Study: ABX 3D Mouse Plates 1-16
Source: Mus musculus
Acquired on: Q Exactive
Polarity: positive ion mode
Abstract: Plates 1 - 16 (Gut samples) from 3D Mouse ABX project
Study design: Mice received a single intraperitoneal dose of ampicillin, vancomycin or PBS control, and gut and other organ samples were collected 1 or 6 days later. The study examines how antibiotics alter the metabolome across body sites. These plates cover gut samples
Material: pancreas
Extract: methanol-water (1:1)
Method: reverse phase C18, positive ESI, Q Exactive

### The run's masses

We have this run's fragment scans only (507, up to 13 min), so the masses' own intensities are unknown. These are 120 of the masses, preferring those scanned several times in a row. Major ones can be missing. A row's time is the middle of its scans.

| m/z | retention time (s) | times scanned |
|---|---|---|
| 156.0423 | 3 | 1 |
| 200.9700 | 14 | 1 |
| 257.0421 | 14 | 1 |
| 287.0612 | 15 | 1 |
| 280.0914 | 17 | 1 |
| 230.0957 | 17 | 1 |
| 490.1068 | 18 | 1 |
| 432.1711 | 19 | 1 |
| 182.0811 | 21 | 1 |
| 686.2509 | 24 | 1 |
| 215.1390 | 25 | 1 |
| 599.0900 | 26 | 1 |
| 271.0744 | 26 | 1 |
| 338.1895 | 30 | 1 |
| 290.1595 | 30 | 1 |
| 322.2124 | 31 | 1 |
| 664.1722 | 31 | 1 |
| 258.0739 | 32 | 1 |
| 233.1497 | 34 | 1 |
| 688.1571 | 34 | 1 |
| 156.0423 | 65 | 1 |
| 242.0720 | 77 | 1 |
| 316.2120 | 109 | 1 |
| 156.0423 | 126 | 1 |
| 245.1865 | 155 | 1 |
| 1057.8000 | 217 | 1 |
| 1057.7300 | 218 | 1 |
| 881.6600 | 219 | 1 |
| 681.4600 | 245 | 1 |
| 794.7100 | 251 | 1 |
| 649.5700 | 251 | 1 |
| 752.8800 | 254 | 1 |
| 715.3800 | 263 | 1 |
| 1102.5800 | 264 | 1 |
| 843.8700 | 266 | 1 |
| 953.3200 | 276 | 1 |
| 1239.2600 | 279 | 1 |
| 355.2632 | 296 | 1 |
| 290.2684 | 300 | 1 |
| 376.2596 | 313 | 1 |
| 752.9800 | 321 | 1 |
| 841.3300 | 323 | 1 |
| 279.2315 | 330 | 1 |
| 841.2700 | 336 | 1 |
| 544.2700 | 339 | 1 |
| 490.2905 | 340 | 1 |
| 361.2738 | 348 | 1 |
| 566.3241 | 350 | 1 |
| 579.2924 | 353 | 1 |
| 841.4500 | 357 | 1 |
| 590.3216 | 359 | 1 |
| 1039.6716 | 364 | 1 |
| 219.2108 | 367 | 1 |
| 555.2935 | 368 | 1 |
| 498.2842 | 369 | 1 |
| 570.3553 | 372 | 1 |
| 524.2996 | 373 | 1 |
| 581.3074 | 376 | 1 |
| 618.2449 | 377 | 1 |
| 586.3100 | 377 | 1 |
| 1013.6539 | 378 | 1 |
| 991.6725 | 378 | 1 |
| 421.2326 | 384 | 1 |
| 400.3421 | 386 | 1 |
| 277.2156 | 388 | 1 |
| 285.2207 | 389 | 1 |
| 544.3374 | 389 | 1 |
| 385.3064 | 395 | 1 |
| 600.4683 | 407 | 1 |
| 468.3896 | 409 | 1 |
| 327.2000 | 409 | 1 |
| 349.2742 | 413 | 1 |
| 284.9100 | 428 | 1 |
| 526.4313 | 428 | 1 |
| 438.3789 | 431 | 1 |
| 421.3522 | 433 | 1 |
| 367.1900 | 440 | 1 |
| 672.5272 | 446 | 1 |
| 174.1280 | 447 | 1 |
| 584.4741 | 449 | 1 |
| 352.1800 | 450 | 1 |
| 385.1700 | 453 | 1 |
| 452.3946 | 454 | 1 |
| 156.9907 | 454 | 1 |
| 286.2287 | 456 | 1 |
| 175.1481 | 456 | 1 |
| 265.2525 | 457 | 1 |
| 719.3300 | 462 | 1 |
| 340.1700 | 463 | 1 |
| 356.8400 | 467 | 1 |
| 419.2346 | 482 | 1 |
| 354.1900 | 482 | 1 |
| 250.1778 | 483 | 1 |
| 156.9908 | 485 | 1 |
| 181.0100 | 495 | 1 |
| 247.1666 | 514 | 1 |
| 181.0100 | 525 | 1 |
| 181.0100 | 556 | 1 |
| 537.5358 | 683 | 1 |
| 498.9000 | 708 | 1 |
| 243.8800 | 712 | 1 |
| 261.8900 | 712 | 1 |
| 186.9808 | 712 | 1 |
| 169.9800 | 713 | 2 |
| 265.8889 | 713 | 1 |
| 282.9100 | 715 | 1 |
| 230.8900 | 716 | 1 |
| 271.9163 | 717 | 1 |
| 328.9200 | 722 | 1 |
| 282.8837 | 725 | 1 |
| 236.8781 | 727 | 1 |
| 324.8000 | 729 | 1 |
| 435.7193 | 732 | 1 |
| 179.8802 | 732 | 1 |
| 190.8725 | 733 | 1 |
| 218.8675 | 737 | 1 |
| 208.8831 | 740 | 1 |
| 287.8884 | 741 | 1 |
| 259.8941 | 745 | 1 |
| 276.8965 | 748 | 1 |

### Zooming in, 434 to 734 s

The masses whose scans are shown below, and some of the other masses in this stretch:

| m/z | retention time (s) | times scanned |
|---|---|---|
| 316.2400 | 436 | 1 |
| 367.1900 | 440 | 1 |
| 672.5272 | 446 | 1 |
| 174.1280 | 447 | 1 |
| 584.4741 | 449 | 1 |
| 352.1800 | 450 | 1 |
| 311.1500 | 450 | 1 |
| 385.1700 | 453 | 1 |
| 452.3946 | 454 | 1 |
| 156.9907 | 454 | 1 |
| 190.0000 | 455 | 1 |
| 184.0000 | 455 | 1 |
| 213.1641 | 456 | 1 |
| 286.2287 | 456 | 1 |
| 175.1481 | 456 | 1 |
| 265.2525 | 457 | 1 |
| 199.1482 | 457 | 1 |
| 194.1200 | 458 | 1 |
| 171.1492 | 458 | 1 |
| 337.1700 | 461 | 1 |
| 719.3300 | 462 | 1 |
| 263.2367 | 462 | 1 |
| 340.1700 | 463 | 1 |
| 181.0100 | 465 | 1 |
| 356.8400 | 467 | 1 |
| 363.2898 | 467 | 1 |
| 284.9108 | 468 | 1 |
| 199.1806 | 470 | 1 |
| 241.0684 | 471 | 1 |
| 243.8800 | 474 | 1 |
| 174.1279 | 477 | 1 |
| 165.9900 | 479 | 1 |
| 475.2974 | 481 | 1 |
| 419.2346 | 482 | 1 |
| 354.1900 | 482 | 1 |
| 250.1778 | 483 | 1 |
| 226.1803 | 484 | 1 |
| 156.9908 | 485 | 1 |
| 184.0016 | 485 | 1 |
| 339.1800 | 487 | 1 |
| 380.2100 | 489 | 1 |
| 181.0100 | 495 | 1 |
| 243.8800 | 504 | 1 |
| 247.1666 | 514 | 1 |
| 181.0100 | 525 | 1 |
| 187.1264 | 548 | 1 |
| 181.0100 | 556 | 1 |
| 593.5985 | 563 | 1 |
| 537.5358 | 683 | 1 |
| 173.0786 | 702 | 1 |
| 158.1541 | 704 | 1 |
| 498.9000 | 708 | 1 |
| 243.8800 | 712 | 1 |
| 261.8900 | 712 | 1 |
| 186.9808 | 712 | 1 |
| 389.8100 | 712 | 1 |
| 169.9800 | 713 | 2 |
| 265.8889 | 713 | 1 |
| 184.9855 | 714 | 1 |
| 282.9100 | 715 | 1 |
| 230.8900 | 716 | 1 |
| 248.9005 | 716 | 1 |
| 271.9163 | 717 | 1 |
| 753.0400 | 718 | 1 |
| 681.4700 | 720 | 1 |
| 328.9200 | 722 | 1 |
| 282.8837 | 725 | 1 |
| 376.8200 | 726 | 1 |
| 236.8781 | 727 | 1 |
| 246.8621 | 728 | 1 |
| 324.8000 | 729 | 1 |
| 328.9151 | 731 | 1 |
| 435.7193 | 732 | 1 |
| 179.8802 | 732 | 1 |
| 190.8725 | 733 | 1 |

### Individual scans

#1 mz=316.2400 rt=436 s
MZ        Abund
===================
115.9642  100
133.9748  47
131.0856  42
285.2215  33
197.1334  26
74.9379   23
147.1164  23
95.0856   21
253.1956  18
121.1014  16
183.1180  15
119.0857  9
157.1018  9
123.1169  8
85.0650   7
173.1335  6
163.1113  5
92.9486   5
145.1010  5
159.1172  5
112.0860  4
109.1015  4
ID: Small ions: 157.1018 C12H13+, 131.0856 C10H11+, 123.1169 C9H15+, 121.1014 C9H13+, 119.0857 C9H11+, 95.0856 C7H11+, 85.0650 C5H9O+. No confident formula. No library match.

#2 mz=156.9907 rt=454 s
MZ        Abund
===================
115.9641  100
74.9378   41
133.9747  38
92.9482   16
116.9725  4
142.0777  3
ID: Reads as inorganic or metal-containing ion.

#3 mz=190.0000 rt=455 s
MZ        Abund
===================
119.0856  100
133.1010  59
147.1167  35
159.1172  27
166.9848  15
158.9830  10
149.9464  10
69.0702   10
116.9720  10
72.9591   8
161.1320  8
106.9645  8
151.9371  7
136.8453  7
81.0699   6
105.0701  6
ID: Reads as inorganic or metal-containing ion. A better scan would help confirm this.

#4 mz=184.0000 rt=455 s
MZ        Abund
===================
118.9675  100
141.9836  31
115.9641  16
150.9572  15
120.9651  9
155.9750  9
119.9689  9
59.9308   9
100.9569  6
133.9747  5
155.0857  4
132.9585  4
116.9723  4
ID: Reads as inorganic or metal-containing ion.

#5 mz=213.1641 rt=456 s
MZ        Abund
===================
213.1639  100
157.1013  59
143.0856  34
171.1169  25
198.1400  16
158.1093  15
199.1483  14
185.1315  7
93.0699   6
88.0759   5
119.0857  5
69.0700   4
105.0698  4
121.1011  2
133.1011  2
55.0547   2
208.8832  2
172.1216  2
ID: Tentative composition C16H21+.
Peak assignments: 213.1639: C16H21+ precursor; 199.1483: C15H19+ (CH2 lost); 198.1400: C15H18+•; 171.1169: C13H15+ (C3H6 lost); 158.1093: C12H14+•; 157.1013: C12H13+ (C4H8 lost); 143.0856: C11H11+ (C5H10 lost); 119.0857: C9H11+ (C7H10 lost); 105.0698: C8H9+; 93.0699: C7H9+; 69.0700: C5H9+

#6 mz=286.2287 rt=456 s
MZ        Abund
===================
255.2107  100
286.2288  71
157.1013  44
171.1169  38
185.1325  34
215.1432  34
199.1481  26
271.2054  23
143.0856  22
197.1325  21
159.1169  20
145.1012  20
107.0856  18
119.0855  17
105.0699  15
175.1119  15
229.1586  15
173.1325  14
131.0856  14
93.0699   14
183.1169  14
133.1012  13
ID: Small ions: 173.1325 C13H17+, 171.1169 C13H15+, 159.1169 C12H15+, 157.1013 C12H13+, 145.1012 C11H13+, 143.0856 C11H11+, 133.1012 C10H13+, 131.0856 C10H11+, 119.0855 C9H11+, 107.0856 C8H11+, 105.0699 C8H9+, 93.0699 C7H9+. No confident formula. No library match.

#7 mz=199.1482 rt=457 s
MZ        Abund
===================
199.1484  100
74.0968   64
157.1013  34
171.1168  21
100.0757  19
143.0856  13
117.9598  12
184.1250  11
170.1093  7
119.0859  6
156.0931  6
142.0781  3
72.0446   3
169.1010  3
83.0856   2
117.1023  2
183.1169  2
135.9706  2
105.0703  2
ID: Composition C15H19+; not identified further.

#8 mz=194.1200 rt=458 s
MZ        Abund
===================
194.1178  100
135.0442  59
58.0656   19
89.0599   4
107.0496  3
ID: Likely formula C11H15NO2 ([M+H]+, ion C11H16NO2+).
Candidates for C11H15NO2 [M+H]+, with the chance of each: Butyl 4-aminobenzoate, CCCCOC(=O)c1ccc(N)cc1: 0.20; pentyl pyridine-4-carboxylate, CCCCCOC(=O)c1ccncc1: 0.04; something else: 0.76
Peak assignments: 194.1178: C11H16NO2+ precursor; 135.0442: C8H7O2+ (C3H9N lost); 107.0496: C7H7O+ (C4H9NO lost); 58.0656: C3H8N+

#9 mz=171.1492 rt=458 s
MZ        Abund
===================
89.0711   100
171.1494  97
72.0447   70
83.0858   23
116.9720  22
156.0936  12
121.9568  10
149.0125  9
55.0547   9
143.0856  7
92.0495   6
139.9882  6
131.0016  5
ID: [M+H]+ of C9H18N2O; best candidate, uncertain: 3-Cyclohexyl-1,1-dimethylurea, CN(C)C(=O)NC1CCCCC1.
Candidates for C9H18N2O [M+H]+, with the chance of each: 3-Cyclohexyl-1,1-dimethylurea, CN(C)C(=O)NC1CCCCC1: 0.57; something else: 0.43
Peak assignments: 171.1494: C9H19N2O+ precursor; 92.0495: C6H6N+; 89.0711: C3H9N2O+ (C6H10 lost); 83.0858: C6H11+ (C3H8N2O lost); 72.0447: C3H6NO+ (C6H13N lost); 55.0547: C4H7+

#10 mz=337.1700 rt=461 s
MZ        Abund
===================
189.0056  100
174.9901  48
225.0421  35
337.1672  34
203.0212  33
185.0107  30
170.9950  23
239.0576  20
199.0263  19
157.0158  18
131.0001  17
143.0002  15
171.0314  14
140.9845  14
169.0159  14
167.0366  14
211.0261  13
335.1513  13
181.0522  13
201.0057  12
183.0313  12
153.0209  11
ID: Probably not a sample metabolite as such: nickel adduct ion, NiC15H35O2S+.

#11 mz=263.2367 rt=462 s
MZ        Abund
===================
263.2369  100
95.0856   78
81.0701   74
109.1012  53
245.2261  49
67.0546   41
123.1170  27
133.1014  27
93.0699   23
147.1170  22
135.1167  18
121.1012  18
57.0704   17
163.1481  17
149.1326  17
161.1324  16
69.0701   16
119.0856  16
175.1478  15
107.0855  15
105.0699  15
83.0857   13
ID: Composition C18H31O+; not identified further. Likely class: Fatty Acyls.
Peak assignments: 263.2369: C18H31O+ precursor; 245.2261: C18H29+ (H2O lost); 175.1478: C13H19+ (C5H12O lost); 163.1481: C12H19+; 161.1324: C12H17+; 149.1326: C11H17+; 147.1170: C11H15+; 135.1167: C10H15+; 133.1014: C10H13+; 123.1170: C9H15+; 121.1012: C9H13+; 119.0856: C9H11+; 109.1012: C8H13+; 107.0855: C8H11+; 105.0699: C8H9+; 95.0856: C7H11+; 93.0699: C7H9+; 83.0857: C6H11+; 81.0701: C6H9+; 69.0701: C5H9+; 67.0546: C5H7+; 57.0704: C4H9+

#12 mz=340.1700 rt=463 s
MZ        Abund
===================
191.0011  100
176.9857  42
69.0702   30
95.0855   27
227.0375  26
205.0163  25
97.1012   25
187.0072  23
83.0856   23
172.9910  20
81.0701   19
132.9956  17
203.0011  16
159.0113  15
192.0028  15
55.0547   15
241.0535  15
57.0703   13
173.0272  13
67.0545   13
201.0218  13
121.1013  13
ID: Small ions: 121.1013 C9H13+, 97.1012 C7H13+, 95.0855 C7H11+, 83.0856 C6H11+, 81.0701 C6H9+, 69.0702 C5H9+, 67.0545 C5H7+, 57.0703 C4H9+, 55.0547 C4H7+. No confident formula. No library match.

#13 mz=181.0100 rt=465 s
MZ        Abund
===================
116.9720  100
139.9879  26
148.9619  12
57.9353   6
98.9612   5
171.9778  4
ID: Reads as inorganic or metal-containing ion.

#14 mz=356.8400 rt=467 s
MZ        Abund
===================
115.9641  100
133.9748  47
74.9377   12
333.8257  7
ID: Reads as inorganic or metal-containing ion.

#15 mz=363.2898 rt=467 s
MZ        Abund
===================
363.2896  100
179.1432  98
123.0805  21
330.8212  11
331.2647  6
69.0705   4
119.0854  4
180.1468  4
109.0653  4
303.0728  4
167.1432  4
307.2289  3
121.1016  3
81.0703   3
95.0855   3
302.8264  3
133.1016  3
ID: [M+H]+ of C23H38O3; a weak lead is methyl 11-(3,4-dimethyl-5-pentylfuran-2-yl)undec-10-enoate, CCCCCc1oc(C=CCCCCCCCCC(=O)OC)c(C)c1C or something close to it. Likely class: Fatty Acyls.
Peak assignments: 363.2896: C23H39O3+ precursor; 331.2647: C22H35O2+ (CH4O lost); 179.1432: C12H19O+; 123.0805: C8H11O+; 119.0854: C9H11+; 109.0653: C7H9O+; 69.0705: C5H9+

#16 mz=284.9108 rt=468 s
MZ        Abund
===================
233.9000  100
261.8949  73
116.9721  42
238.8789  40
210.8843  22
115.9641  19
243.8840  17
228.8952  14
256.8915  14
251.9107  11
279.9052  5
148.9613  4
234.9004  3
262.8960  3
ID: Reads as inorganic or metal-containing ion.

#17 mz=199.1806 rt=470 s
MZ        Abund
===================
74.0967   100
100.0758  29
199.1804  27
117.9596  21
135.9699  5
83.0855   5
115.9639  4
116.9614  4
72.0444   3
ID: Likely formula C11H22N2O ([M+H]+, ion C11H23N2O+). Likely class: Organic carbonic acids and derivatives.
Candidates for C11H22N2O [M+H]+, with the chance of each: 3-cyclohexyl-1,1-diethylurea, CCN(CC)C(=O)NC1CCCCC1: 0.49; something else: 0.51
Peak assignments: 199.1804: C11H23N2O+ precursor; 100.0758: C5H10NO+ (C6H13N lost); 83.0855: C6H11+; 74.0967: C4H12N+

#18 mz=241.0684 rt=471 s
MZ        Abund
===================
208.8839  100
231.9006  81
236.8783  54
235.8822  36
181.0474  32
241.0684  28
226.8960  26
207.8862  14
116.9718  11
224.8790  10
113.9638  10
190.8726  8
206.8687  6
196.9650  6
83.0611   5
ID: Reads as inorganic or metal-containing ion.

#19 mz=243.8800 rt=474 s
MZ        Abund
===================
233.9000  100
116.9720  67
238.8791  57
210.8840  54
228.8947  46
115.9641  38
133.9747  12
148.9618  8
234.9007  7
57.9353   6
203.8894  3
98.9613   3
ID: Reads as inorganic or metal-containing ion.

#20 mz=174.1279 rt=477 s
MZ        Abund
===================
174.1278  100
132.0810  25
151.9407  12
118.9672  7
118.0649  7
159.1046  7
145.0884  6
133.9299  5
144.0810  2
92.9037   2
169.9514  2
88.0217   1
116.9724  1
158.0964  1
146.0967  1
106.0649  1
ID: Likely 2,2,4-Trimethyl-1,2-dihydroquinoline, CC1=CC(C)(C)Nc2ccccc21 (C12H15N, [M+H]+).
Candidates for C12H15N [M+H]+, with the chance of each: 2,2,4-Trimethyl-1,2-dihydroquinoline, CC1=CC(C)(C)Nc2ccccc21: 0.80; something else: 0.20
Peak assignments: 174.1278: C12H16N+ precursor; 159.1046: C11H13N+•; 158.0964: C11H12N+ (CH4 lost); 146.0967: C10H12N+ (C2H4 lost); 145.0884: C10H11N+•; 144.0810: C10H10N+ (C2H6 lost); 132.0810: C9H10N+ (C3H6 lost); 118.0649: C8H8N+ (C4H8 lost)

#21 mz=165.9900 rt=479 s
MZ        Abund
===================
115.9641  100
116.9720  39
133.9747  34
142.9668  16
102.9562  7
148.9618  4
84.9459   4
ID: Reads as inorganic or metal-containing ion.

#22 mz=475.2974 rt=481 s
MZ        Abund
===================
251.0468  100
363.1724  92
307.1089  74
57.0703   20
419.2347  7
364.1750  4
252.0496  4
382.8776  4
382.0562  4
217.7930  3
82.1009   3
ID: [M+H]+ of C28H43O4P; best candidate, uncertain: bis(2,4-ditert-butylphenyl) hydrogen phosphate, CC(C)(C)c1ccc(OP(=O)(O)Oc2ccc(C(C)(C)C)cc2C(C)(C)C)c(C(C)(C)C)c1. Likely class: Organic phosphoric acids and derivatives.
Candidates for C28H43O4P [M+H]+, with the chance of each: bis(2,4-ditert-butylphenyl) hydrogen phosphate, CC(C)(C)c1ccc(OP(=O)(O)Oc2ccc(C(C)(C)C)cc2C(C)(C)C)c(C(C)(C)C)c1: 0.58; something else: 0.42
Peak assignments: 419.2347: C24H36O4P+ (C4H8 lost); 363.1724: C20H28O4P+; 307.1089: C16H20O4P+; 251.0468: C12H12O4P+; 57.0703: C4H9+

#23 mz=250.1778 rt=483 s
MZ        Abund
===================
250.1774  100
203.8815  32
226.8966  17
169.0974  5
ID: Composition C13H25NNaO2+; not identified further. This ion alone may not settle the call.

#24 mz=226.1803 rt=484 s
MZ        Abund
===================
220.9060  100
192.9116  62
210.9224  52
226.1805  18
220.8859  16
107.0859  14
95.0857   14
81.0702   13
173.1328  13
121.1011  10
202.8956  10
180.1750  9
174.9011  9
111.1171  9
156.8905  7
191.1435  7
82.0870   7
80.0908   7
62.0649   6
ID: Composition C13H24NO2+; not identified further. A better scan would help confirm this. Some main peaks are unassigned, so the spectrum may be mixed.

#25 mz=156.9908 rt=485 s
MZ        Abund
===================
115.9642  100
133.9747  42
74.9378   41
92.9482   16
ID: Reads as inorganic or metal-containing ion.

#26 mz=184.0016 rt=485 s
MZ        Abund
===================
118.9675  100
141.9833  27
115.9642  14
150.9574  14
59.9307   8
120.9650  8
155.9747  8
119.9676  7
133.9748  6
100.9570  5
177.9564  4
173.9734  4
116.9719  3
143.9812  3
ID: Reads as inorganic or metal-containing ion.

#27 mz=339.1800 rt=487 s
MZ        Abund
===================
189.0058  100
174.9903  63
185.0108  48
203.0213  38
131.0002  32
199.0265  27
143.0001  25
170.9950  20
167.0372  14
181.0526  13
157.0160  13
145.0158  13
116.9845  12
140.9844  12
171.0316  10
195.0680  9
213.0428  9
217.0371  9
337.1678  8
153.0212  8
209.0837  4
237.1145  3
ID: Reads as metal adduct ion.

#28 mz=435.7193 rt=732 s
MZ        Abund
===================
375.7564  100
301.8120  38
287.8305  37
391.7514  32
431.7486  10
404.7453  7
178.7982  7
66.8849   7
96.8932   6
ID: Reads as inorganic or metal-containing ion.

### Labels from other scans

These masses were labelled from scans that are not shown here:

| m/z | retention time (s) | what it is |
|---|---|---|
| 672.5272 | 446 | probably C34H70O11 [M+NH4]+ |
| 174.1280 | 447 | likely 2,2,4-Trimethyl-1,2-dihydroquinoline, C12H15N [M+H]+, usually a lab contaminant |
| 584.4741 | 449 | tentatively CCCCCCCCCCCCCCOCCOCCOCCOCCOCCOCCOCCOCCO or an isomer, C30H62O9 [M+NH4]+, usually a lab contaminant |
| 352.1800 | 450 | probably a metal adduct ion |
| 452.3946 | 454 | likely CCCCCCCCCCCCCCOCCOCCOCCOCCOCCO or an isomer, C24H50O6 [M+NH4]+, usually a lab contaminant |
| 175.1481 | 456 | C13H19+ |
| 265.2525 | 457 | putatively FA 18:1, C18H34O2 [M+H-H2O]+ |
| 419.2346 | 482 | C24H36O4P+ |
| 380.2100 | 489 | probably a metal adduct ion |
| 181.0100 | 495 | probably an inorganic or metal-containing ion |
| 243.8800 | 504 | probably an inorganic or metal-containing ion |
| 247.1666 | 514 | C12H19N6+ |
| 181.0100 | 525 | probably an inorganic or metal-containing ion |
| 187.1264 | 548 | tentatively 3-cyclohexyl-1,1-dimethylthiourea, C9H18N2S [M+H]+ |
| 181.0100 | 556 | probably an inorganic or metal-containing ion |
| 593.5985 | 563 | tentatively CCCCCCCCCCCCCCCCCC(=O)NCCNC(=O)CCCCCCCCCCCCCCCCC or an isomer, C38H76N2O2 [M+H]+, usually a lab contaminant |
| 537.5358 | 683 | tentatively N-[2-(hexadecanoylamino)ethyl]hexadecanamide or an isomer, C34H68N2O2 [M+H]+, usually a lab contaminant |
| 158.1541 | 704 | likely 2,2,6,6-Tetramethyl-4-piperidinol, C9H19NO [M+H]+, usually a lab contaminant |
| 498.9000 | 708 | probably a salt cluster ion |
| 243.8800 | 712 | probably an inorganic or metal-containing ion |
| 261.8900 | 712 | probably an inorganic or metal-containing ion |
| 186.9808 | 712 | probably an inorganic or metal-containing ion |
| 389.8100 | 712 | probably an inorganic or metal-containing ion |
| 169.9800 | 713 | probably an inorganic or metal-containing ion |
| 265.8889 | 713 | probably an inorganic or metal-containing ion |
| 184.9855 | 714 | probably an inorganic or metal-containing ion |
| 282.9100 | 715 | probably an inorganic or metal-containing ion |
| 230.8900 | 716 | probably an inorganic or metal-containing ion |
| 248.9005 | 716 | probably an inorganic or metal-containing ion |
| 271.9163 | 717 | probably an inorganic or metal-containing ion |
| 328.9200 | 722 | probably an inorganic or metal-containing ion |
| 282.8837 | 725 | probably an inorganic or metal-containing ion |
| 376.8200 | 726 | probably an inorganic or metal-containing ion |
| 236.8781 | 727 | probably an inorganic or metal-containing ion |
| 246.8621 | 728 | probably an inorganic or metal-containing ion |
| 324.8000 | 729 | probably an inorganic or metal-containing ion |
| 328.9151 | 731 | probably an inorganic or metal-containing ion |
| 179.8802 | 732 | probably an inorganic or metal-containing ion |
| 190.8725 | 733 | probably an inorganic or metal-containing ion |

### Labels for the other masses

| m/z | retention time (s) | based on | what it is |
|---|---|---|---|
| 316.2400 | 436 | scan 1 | unknown |
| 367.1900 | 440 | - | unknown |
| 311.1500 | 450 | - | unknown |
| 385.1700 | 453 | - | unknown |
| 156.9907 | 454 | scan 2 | probably an inorganic or metal-containing ion |
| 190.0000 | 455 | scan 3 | probably an inorganic or metal-containing ion |
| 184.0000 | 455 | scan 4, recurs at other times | probably an inorganic or metal-containing ion (perhaps background, or a peak's tail) |
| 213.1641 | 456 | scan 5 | tentatively C16H21+ |
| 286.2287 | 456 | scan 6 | unknown |
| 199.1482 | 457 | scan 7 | probably C15H19+ |
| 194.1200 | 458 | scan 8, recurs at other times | probably C11H15NO2 [M+H]+ (perhaps background, or a peak's tail) |
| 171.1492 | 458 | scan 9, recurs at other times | tentatively 3-Cyclohexyl-1,1-dimethylurea, C9H18N2O [M+H]+ (perhaps background, or a peak's tail) |
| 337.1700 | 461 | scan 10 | probably a nickel adduct ion |
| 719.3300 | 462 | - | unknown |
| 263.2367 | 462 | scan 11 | C18H31O+ |
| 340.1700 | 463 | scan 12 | unknown |
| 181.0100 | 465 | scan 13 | probably an inorganic or metal-containing ion |
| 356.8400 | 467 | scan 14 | probably an inorganic or metal-containing ion |
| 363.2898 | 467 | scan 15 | tentatively methyl 11-(3,4-dimethyl-5-pentylfuran-2-yl)undec-10-enoate or an isomer, C23H38O3 [M+H]+ |
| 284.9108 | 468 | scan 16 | probably an inorganic or metal-containing ion |
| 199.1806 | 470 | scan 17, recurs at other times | probably C11H22N2O [M+H]+ (perhaps background, or a peak's tail) |
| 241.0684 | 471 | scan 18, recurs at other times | probably an inorganic or metal-containing ion (perhaps background, or a peak's tail) |
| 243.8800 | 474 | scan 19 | probably an inorganic or metal-containing ion |
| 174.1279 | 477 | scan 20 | likely 2,2,4-Trimethyl-1,2-dihydroquinoline, C12H15N [M+H]+, usually a lab contaminant |
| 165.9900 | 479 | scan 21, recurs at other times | probably an inorganic or metal-containing ion (perhaps background, or a peak's tail) |
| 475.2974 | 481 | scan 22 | tentatively bis(2,4-ditert-butylphenyl) hydrogen phosphate, C28H43O4P [M+H]+, usually a lab contaminant |
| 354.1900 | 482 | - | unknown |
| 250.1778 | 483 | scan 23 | probably C13H25NNaO2+ |
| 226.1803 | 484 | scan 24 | probably C13H24NO2+ (the spectrum may be mixed) |
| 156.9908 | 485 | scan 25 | probably an inorganic or metal-containing ion |
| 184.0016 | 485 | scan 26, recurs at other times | probably an inorganic or metal-containing ion (perhaps background, or a peak's tail) |
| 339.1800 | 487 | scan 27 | probably a metal adduct ion |
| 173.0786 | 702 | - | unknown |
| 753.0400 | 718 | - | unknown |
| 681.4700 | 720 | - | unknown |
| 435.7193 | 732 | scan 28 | probably an inorganic or metal-containing ion |